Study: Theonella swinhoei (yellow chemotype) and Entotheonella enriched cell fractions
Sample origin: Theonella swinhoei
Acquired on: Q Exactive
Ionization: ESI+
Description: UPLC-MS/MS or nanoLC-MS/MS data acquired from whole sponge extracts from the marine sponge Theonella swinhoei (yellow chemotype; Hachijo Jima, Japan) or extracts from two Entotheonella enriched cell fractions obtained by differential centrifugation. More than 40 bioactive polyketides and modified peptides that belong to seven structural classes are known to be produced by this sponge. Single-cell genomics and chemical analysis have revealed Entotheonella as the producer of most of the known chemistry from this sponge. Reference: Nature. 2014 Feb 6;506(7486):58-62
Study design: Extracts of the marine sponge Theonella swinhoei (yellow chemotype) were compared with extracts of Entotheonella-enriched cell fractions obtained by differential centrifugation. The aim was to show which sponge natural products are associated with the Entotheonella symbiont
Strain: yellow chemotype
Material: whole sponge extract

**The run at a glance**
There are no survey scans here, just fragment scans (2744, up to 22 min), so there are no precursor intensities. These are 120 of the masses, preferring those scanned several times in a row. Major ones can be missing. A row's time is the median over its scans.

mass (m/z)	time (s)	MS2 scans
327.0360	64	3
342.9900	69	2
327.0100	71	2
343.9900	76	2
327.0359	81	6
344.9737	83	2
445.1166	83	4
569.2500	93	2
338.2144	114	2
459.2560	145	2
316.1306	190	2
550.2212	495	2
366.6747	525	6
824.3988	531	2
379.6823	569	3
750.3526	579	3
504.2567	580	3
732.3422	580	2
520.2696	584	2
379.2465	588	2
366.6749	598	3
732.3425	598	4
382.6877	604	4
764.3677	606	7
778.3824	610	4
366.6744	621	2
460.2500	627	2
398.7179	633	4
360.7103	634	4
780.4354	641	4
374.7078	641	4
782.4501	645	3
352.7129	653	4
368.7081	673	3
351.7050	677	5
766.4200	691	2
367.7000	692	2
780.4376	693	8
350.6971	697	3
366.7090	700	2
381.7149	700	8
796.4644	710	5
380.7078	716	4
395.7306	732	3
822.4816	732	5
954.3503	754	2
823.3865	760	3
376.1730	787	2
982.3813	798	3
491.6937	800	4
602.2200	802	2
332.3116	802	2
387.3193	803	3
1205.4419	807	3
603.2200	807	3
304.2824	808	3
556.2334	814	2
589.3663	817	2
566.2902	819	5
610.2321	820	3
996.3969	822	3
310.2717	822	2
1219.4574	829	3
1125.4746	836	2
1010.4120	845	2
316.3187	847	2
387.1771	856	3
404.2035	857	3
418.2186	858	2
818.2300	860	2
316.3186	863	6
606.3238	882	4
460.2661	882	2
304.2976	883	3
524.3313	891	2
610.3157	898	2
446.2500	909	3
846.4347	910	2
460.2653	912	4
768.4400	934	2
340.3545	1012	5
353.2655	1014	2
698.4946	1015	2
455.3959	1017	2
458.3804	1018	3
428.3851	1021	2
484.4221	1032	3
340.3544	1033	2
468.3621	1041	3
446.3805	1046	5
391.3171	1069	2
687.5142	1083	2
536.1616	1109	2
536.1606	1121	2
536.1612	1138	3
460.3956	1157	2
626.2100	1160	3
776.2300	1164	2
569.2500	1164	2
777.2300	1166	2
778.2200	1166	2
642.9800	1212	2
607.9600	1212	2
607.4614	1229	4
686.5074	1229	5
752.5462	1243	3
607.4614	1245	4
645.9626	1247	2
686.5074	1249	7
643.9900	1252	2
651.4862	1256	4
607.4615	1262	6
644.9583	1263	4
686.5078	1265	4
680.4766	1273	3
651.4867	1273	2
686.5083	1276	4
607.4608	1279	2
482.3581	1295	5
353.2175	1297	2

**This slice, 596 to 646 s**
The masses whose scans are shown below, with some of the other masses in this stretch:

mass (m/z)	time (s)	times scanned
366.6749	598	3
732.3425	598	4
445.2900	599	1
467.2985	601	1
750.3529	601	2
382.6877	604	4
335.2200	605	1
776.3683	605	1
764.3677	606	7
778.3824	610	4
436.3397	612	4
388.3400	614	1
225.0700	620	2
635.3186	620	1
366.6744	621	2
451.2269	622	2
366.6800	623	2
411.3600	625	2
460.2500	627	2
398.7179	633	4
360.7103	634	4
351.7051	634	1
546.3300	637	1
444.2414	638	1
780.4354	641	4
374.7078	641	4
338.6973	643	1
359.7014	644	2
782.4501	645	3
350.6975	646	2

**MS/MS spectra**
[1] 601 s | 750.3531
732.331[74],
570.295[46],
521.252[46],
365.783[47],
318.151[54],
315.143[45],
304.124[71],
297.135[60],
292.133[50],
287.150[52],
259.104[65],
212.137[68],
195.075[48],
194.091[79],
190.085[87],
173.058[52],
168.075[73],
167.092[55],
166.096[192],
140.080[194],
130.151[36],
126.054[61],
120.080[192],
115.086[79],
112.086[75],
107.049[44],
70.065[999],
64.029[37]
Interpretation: Best ion formula, uncertain: C36H48N9O9+.
Annotated peaks: 70.065 C4H8N+; 107.049 C7H7O+; 112.086 C5H10N3+; 115.086 C5H11N2O+; 120.080 C8H10N+; 126.054 C6H8NO2+; 166.096 C8H12N3O+; 167.092 C7H11N4O+; 190.085 C11H12NO2+; 194.091 C9H12N3O2+; 195.075 C9H11N2O3+; 259.104 C10H11N8O+; 287.150 C15H19N4O2+; 292.133 C19H18NO2+; 318.151 C10H20N7O5+

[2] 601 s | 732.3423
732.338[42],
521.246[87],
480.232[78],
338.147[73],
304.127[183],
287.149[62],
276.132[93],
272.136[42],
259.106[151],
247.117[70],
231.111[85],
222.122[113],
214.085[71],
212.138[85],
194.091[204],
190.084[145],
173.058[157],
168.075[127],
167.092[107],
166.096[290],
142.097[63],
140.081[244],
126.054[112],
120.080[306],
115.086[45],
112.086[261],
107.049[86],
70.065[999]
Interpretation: Tentatively cyclotheonamide A, N=C(N)NCCCC1NC(=O)C2CCCN2C(=O)C(NC=O)CNC(=O)C=CC(Cc2ccc(O)cc2)NC(=O)C(Cc2ccccc2)NC(=O)C1=O or a related isomer (C36H45N9O8, [M+H]+). Class: Carboxylic acids and derivatives.
Candidates for C36H45N9O8 [M+H]+, with the chance of each: cyclotheonamide A, N=C(N)NCCCC1NC(=O)C2CCCN2C(=O)C(NC=O)CNC(=O)C=CC(Cc2ccc(O)cc2)NC(=O)C(Cc2ccccc2)NC(=O)C1=O, p=42%; N=C(N)N1CCCC2NC(=O)C3CCCN3C(=O)C(NC=O)CNC(=O)C=CC(Cc3ccc(O)cc3)NC(=O)C(Cc3ccccc3)NC(=O)C21O, p=5%; NC1=NC(=O)C2(O)C(NC(=O)C3CCCN3C(=O)C(CNC(=O)CC3NC(Cc4ccccc4)C(=O)NC3Cc3ccc(O)cc3)NC=O)CCCN12, p=3%; NC1=NC(=O)C2(O)C(NC(=O)C3CCCN3C(=O)C(CNC(=O)C=CC(Cc3ccc(O)cc3)NC(=O)C(N)Cc3ccccc3)NC=O)CCCN12, p=3%; something else, p=47%
Annotated peaks: 70.065 C4H8N+; 107.049 C7H7O+; 112.086 C5H10N3+; 115.086 C5H11N2O+; 120.080 C8H10N+; 126.054 C6H8NO2+; 140.081 C6H10N3O+; 142.097 C6H12N3O+; 166.096 C8H12N3O+; 167.092 C7H11N4O+; 168.075 C7H10N3O2+; 173.058 C11H9O2+; 190.084 C11H12NO2+; 194.091 C9H12N3O2+; 212.138 C10H18N3O2+; 214.085 C13H12NO2+; 222.122 C11H16N3O2+; 231.111 C13H15N2O2+; 259.106 C14H15N2O3+; 272.136 C11H14N9+; 276.132 C14H18N3O3+; 287.149 C15H19N4O2+; 304.127 C15H18N3O4+; 338.147 C19H20N3O3+; 732.338 precursor

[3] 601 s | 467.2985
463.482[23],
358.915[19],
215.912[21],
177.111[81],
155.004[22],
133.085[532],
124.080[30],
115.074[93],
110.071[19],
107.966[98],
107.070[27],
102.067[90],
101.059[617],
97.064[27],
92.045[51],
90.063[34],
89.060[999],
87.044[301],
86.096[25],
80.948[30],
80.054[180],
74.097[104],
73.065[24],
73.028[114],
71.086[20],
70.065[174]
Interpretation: Small ions: 133.085 C6H13O3+, 101.059 C5H9O2+, 89.060 C4H9O2+, 87.044 C4H7O2+, 74.097 C4H12N+, 73.028 C3H5O2+, 70.065 C4H8N+. Often a marker: 133.085 (polyethylene glycol unit), 89.060 (polyethylene glycol unit), 70.065 (proline immonium); isomers are possible.

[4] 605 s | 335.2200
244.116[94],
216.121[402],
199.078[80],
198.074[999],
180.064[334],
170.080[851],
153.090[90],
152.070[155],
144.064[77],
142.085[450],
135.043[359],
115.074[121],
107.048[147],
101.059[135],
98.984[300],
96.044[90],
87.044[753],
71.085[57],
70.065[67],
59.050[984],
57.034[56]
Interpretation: Small ions: 115.074 C6H11O2+, 107.048 C7H7O+, 101.059 C5H9O2+, 96.044 C5H6NO+, 87.044 C4H7O2+, 71.085 C5H11+, 70.065 C4H8N+, 57.034 C3H5O+.

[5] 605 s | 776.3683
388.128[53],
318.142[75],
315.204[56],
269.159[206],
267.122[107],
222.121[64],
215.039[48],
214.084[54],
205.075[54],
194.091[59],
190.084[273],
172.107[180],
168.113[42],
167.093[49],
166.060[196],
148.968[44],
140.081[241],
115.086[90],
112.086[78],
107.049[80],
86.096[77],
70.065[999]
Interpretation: Small ions: 172.107 C7H14N3O2+, 166.060 C7H8N3O2+, 140.081 C6H10N3O+, 115.086 C5H11N2O+, 107.049 C7H7O+, 86.096 C5H12N+, 70.065 C4H8N+. Often a marker: 70.065 (proline immonium); isomers are possible.

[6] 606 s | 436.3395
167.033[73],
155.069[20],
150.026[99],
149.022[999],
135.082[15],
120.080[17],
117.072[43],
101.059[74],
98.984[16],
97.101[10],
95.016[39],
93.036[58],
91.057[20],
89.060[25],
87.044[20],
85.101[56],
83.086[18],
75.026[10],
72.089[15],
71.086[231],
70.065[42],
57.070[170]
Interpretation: Likely Diisononyl phthalate, CC(C)CCCCCCOC(=O)c1ccccc1C(=O)OCCCCCCC(C)C or a close isomer (C26H42O4, [M+NH4]+).
Candidates for C26H42O4 [M+NH4]+, with the chance of each: Diisononyl phthalate, CC(C)CCCCCCOC(=O)c1ccccc1C(=O)OCCCCCCC(C)C, p=39%; Bis(3,5,5-trimethylhexyl) phthalate, CC(CCOC(=O)c1ccccc1C(=O)OCCC(C)CC(C)(C)C)CC(C)(C)C, p=6%; Dinonyl phthalate, CCCCCCCCCOC(=O)c1ccccc1C(=O)OCCCCCCCCC, p=4%; something else, p=51%
Annotated peaks: 57.070 C4H9+; 71.086 C5H11+; 85.101 C6H13+; 101.059 C5H9O2+; 149.022 C8H5O3+; 167.033 C8H7O4+

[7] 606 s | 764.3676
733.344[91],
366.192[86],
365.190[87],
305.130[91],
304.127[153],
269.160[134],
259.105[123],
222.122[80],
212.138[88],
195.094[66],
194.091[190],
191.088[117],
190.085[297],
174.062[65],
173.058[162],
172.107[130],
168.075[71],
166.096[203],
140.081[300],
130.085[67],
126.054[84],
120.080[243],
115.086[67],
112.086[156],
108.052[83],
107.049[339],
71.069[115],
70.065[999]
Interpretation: Ion C37H50N9O9+, likely [M+H]+ of C37H49N9O9; structure open.
Annotated peaks: 70.065 C4H8N+; 107.049 C7H7O+; 112.086 C5H10N3+; 115.086 C5H11N2O+; 120.080 C8H10N+; 126.054 C6H8NO2+; 130.085 C6H12NO2+; 140.081 C6H10N3O+; 166.096 C8H12N3O+; 168.075 C7H10N3O2+; 172.107 C7H14N3O2+; 173.058 C11H9O2+; 190.085 C11H12NO2+; 194.091 C9H12N3O2+; 212.138 C10H18N3O2+; 222.122 C11H16N3O2+; 259.105 C12H13N5O2+•; 269.160 C12H21N4O3+

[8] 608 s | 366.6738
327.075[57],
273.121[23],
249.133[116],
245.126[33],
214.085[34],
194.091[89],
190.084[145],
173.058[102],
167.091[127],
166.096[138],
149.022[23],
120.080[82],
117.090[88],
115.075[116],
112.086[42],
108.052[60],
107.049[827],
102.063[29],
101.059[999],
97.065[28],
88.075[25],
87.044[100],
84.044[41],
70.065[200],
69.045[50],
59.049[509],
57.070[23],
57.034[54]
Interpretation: Small ions: 166.096 C8H12N3O+, 120.080 C8H10N+, 117.090 C6H13O2+, 115.075 C6H11O2+, 107.049 C7H7O+, 101.059 C5H9O2+, 87.044 C4H7O2+, 70.065 C4H8N+, 69.045 C3H5N2+, 59.049 C3H7O+, 57.034 C3H5O+. Often a marker: 70.065 (proline immonium); isomers are possible.

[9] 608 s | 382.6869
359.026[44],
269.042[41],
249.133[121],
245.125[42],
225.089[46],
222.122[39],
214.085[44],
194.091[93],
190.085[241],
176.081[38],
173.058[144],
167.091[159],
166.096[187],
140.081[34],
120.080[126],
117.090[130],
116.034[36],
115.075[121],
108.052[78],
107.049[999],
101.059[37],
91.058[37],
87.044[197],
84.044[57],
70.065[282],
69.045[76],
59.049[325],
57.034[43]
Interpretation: Small ions: 166.096 C8H12N3O+, 120.080 C8H10N+, 117.090 C6H13O2+, 115.075 C6H11O2+, 107.049 C7H7O+, 87.044 C4H7O2+, 84.044 C4H6NO+, 70.065 C4H8N+, 69.045 C3H5N2+, 59.049 C3H7O+. Often a marker: 70.065 (proline immonium); isomers are possible.

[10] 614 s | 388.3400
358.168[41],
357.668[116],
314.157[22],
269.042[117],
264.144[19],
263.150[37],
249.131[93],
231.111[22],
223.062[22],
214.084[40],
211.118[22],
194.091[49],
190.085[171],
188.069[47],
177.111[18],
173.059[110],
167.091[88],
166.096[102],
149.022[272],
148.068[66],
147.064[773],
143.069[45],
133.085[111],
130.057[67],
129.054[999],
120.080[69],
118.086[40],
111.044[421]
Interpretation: Best ion formula, uncertain: C22H46NO4+. This ion alone may not settle the call.
Annotated peaks: 111.044 C6H7O2+; 129.054 C6H9O3+; 143.069 C7H11O3+; 147.064 C6H11O4+

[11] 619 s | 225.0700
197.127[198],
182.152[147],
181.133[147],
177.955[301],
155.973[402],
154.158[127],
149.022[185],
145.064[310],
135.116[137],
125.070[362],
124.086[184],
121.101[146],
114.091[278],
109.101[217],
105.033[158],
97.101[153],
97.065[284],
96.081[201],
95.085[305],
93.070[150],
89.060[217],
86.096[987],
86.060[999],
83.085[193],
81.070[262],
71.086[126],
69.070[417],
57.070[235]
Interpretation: Small ions: 125.070 C6H9N2O+, 121.101 C9H13+, 109.101 C8H13+, 97.065 C6H9O+, 96.081 C6H10N+, 95.085 C7H11+, 93.070 C7H9+, 86.060 C4H8NO+, 83.085 C6H11+, 81.070 C6H9+, 71.086 C5H11+, 69.070 C5H9+. Candidate ion formulas, none certain: C6H13N2O7+ 0.30.

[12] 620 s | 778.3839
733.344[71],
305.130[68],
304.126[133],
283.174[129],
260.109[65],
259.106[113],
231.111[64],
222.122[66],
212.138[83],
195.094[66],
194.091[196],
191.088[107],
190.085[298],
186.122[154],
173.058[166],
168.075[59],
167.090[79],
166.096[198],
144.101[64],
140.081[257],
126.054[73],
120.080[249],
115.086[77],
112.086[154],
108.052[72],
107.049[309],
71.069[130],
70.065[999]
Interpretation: Best ion formula, uncertain: C38H52N9O9+.
Annotated peaks: 70.065 C4H8N+; 107.049 C7H7O+; 112.086 C5H10N3+; 115.086 C5H11N2O+; 120.080 C8H10N+; 126.054 C6H8NO2+; 140.081 C6H10N3O+; 144.101 C7H14NO2+; 166.096 C8H12N3O+; 167.090 C6H15O5+; 168.075 C7H10N3O2+; 173.058 C11H9O2+; 186.122 C8H16N3O2+; 190.085 C11H12NO2+; 194.091 C9H12N3O2+; 212.138 C10H18N3O2+; 222.122 C11H16N3O2+; 231.111 C13H15N2O2+; 259.106 C14H15N2O3+

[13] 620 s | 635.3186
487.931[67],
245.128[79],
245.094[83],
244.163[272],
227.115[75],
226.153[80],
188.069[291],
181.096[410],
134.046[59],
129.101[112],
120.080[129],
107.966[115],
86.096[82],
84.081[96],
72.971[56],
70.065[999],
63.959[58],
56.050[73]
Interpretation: Small ions: 134.046 C5H4N5+, 129.101 C6H13N2O+, 120.080 C8H10N+, 86.096 C5H12N+, 84.081 C5H10N+, 70.065 C4H8N+. Often a marker: 70.065 (proline immonium); isomers are possible.

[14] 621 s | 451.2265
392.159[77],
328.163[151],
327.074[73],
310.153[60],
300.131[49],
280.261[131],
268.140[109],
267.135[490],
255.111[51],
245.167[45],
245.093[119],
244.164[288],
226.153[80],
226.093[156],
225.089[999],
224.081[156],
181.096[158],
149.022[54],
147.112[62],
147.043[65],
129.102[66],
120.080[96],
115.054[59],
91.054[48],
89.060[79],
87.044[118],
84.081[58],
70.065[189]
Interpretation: Small ions: 147.112 C6H15N2O2+, 129.102 C6H13N2O+, 120.080 C8H10N+, 115.054 C9H7+, 89.060 C4H9O2+, 87.044 C4H7O2+, 84.081 C5H10N+, 70.065 C4H8N+. Often a marker: 70.065 (proline immonium); isomers are possible. Candidate ion formulas, none certain: C20H31N6O6+ 0.10.

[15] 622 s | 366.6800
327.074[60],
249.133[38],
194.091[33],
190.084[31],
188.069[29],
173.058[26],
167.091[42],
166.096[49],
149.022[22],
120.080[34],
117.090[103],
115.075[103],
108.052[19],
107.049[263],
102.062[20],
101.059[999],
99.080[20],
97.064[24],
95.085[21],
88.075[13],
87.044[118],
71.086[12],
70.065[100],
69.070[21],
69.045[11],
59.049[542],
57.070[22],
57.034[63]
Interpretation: Small ions: 117.090 C6H13O2+, 115.075 C6H11O2+, 107.049 C7H7O+, 101.059 C5H9O2+, 87.044 C4H7O2+, 70.065 C4H8N+, 59.049 C3H7O+.

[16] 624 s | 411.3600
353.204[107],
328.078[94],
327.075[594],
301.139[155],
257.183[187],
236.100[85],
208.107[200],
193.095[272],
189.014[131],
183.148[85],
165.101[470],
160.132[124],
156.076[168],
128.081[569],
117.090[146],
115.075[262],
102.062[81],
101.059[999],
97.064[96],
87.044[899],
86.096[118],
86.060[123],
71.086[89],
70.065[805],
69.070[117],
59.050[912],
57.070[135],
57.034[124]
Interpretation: Small ions: 156.076 C6H10N3O2+, 128.081 C5H10N3O+, 117.090 C6H13O2+, 115.075 C6H11O2+, 101.059 C5H9O2+, 97.064 C6H9O+, 87.044 C4H7O2+, 86.096 C5H12N+, 86.060 C4H8NO+, 71.086 C5H11+, 70.065 C4H8N+, 69.070 C5H9+. Often a marker: 70.065 (proline immonium); isomers are possible.

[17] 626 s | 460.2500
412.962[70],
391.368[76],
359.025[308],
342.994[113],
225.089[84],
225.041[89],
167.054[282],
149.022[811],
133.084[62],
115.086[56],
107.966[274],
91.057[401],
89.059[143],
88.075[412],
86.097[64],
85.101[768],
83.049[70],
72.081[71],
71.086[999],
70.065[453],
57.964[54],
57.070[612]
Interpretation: Reads as siloxane background ion. This scan alone may not settle the call.

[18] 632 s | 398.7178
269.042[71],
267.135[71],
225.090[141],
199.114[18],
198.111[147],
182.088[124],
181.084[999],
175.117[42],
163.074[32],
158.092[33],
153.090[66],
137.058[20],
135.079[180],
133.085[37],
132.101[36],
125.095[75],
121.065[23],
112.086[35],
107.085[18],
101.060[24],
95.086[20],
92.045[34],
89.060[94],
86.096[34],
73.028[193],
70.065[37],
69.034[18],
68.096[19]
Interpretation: Small ions: 135.079 C9H11O+, 125.095 C8H13O+, 89.060 C4H9O2+, 73.028 C3H5O2+.

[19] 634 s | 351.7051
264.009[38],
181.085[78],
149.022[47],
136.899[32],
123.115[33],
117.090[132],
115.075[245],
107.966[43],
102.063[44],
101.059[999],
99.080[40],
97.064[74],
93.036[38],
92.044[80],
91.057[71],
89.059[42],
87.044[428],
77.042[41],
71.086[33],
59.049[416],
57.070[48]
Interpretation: Small ions: 117.090 C6H13O2+, 115.075 C6H11O2+, 101.059 C5H9O2+, 97.064 C6H9O+, 87.044 C4H7O2+, 59.049 C3H7O+.

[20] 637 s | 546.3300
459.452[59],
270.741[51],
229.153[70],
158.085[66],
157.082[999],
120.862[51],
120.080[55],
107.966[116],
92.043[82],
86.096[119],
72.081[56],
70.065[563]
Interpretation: Small ions: 120.080 C8H10N+, 86.096 C5H12N+, 72.081 C4H10N+, 70.065 C4H8N+. Often a marker: 70.065 (proline immonium); isomers are possible.

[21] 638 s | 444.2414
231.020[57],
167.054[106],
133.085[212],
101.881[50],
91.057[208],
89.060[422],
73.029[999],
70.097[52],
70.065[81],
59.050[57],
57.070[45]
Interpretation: Ion C18H38NO11+, likely [M+NH4]+ of C18H34O11; structure open.
Candidates for C18H34O11 [M+NH4]+, with the chance of each: O=C(O)CCOCCOCCOCCOCCOCCOCCOCCC(=O)O, p=15%; O=COCCOCCOCCOCCOCCOCCOCCOCCOC=O (in silico), p=14%; something else, p=71%
Annotated peaks: 57.070 C4H9+; 59.050 C3H7O+; 73.029 C3H5O2+; 89.060 C4H9O2+; 133.085 C6H13O3+; 167.054 C5H11O6+

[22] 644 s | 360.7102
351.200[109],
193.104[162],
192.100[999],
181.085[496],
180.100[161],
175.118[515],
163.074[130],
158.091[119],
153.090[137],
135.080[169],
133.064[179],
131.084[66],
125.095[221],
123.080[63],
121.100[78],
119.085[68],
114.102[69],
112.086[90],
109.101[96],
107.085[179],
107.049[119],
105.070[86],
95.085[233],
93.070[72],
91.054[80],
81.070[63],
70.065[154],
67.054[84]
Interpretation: Small ions: 158.091 C6H12N3O2+, 135.080 C9H11O+, 131.084 C10H11+, 125.095 C8H13O+, 123.080 C8H11O+, 121.100 C9H13+, 119.085 C9H11+, 114.102 C5H12N3+, 112.086 C5H10N3+, 109.101 C8H13+, 107.085 C8H11+, 107.049 C7H7O+, 105.070 C8H9+, 95.085 C7H11+, 93.070 C7H9+, 91.054 C7H7+, 81.070 C6H9+, 70.065 C4H8N+, 67.054 C5H7+. Often a marker: 70.065 (proline immonium); isomers are possible.

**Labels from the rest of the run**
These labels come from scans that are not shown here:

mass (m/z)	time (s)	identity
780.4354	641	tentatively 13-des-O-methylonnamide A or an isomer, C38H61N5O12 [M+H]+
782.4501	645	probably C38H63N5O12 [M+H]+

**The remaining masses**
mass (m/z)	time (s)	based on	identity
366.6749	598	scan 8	unassigned
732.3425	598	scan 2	tentatively cyclotheonamide A or an isomer, C36H45N9O8 [M+H]+
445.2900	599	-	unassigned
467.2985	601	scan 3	unassigned
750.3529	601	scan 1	tentatively C36H48N9O9+
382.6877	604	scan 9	unassigned
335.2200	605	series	probably a PEG-type polymer or detergent, in a series with steps of C2H4O
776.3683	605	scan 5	unassigned
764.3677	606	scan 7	probably C37H49N9O9 [M+H]+
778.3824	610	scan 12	tentatively C38H52N9O9+
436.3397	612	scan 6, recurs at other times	likely Diisononyl phthalate or an isomer, C26H42O4 [M+NH4]+, usually a lab contaminant (perhaps background, or a peak's tail)
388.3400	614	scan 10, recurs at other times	tentatively C22H46NO4+ (perhaps background, or a peak's tail)
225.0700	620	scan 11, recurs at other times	unassigned (perhaps background, or a peak's tail)
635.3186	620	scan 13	unassigned
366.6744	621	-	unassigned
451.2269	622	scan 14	unassigned
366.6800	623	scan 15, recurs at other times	unassigned (perhaps background, or a peak's tail)
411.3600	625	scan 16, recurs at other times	unassigned (perhaps background, or a peak's tail)
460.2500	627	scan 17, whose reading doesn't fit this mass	unassigned
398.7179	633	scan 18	unassigned
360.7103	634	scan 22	unassigned
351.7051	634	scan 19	unassigned
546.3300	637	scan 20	unassigned
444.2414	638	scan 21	probably C18H34O11 [M+NH4]+
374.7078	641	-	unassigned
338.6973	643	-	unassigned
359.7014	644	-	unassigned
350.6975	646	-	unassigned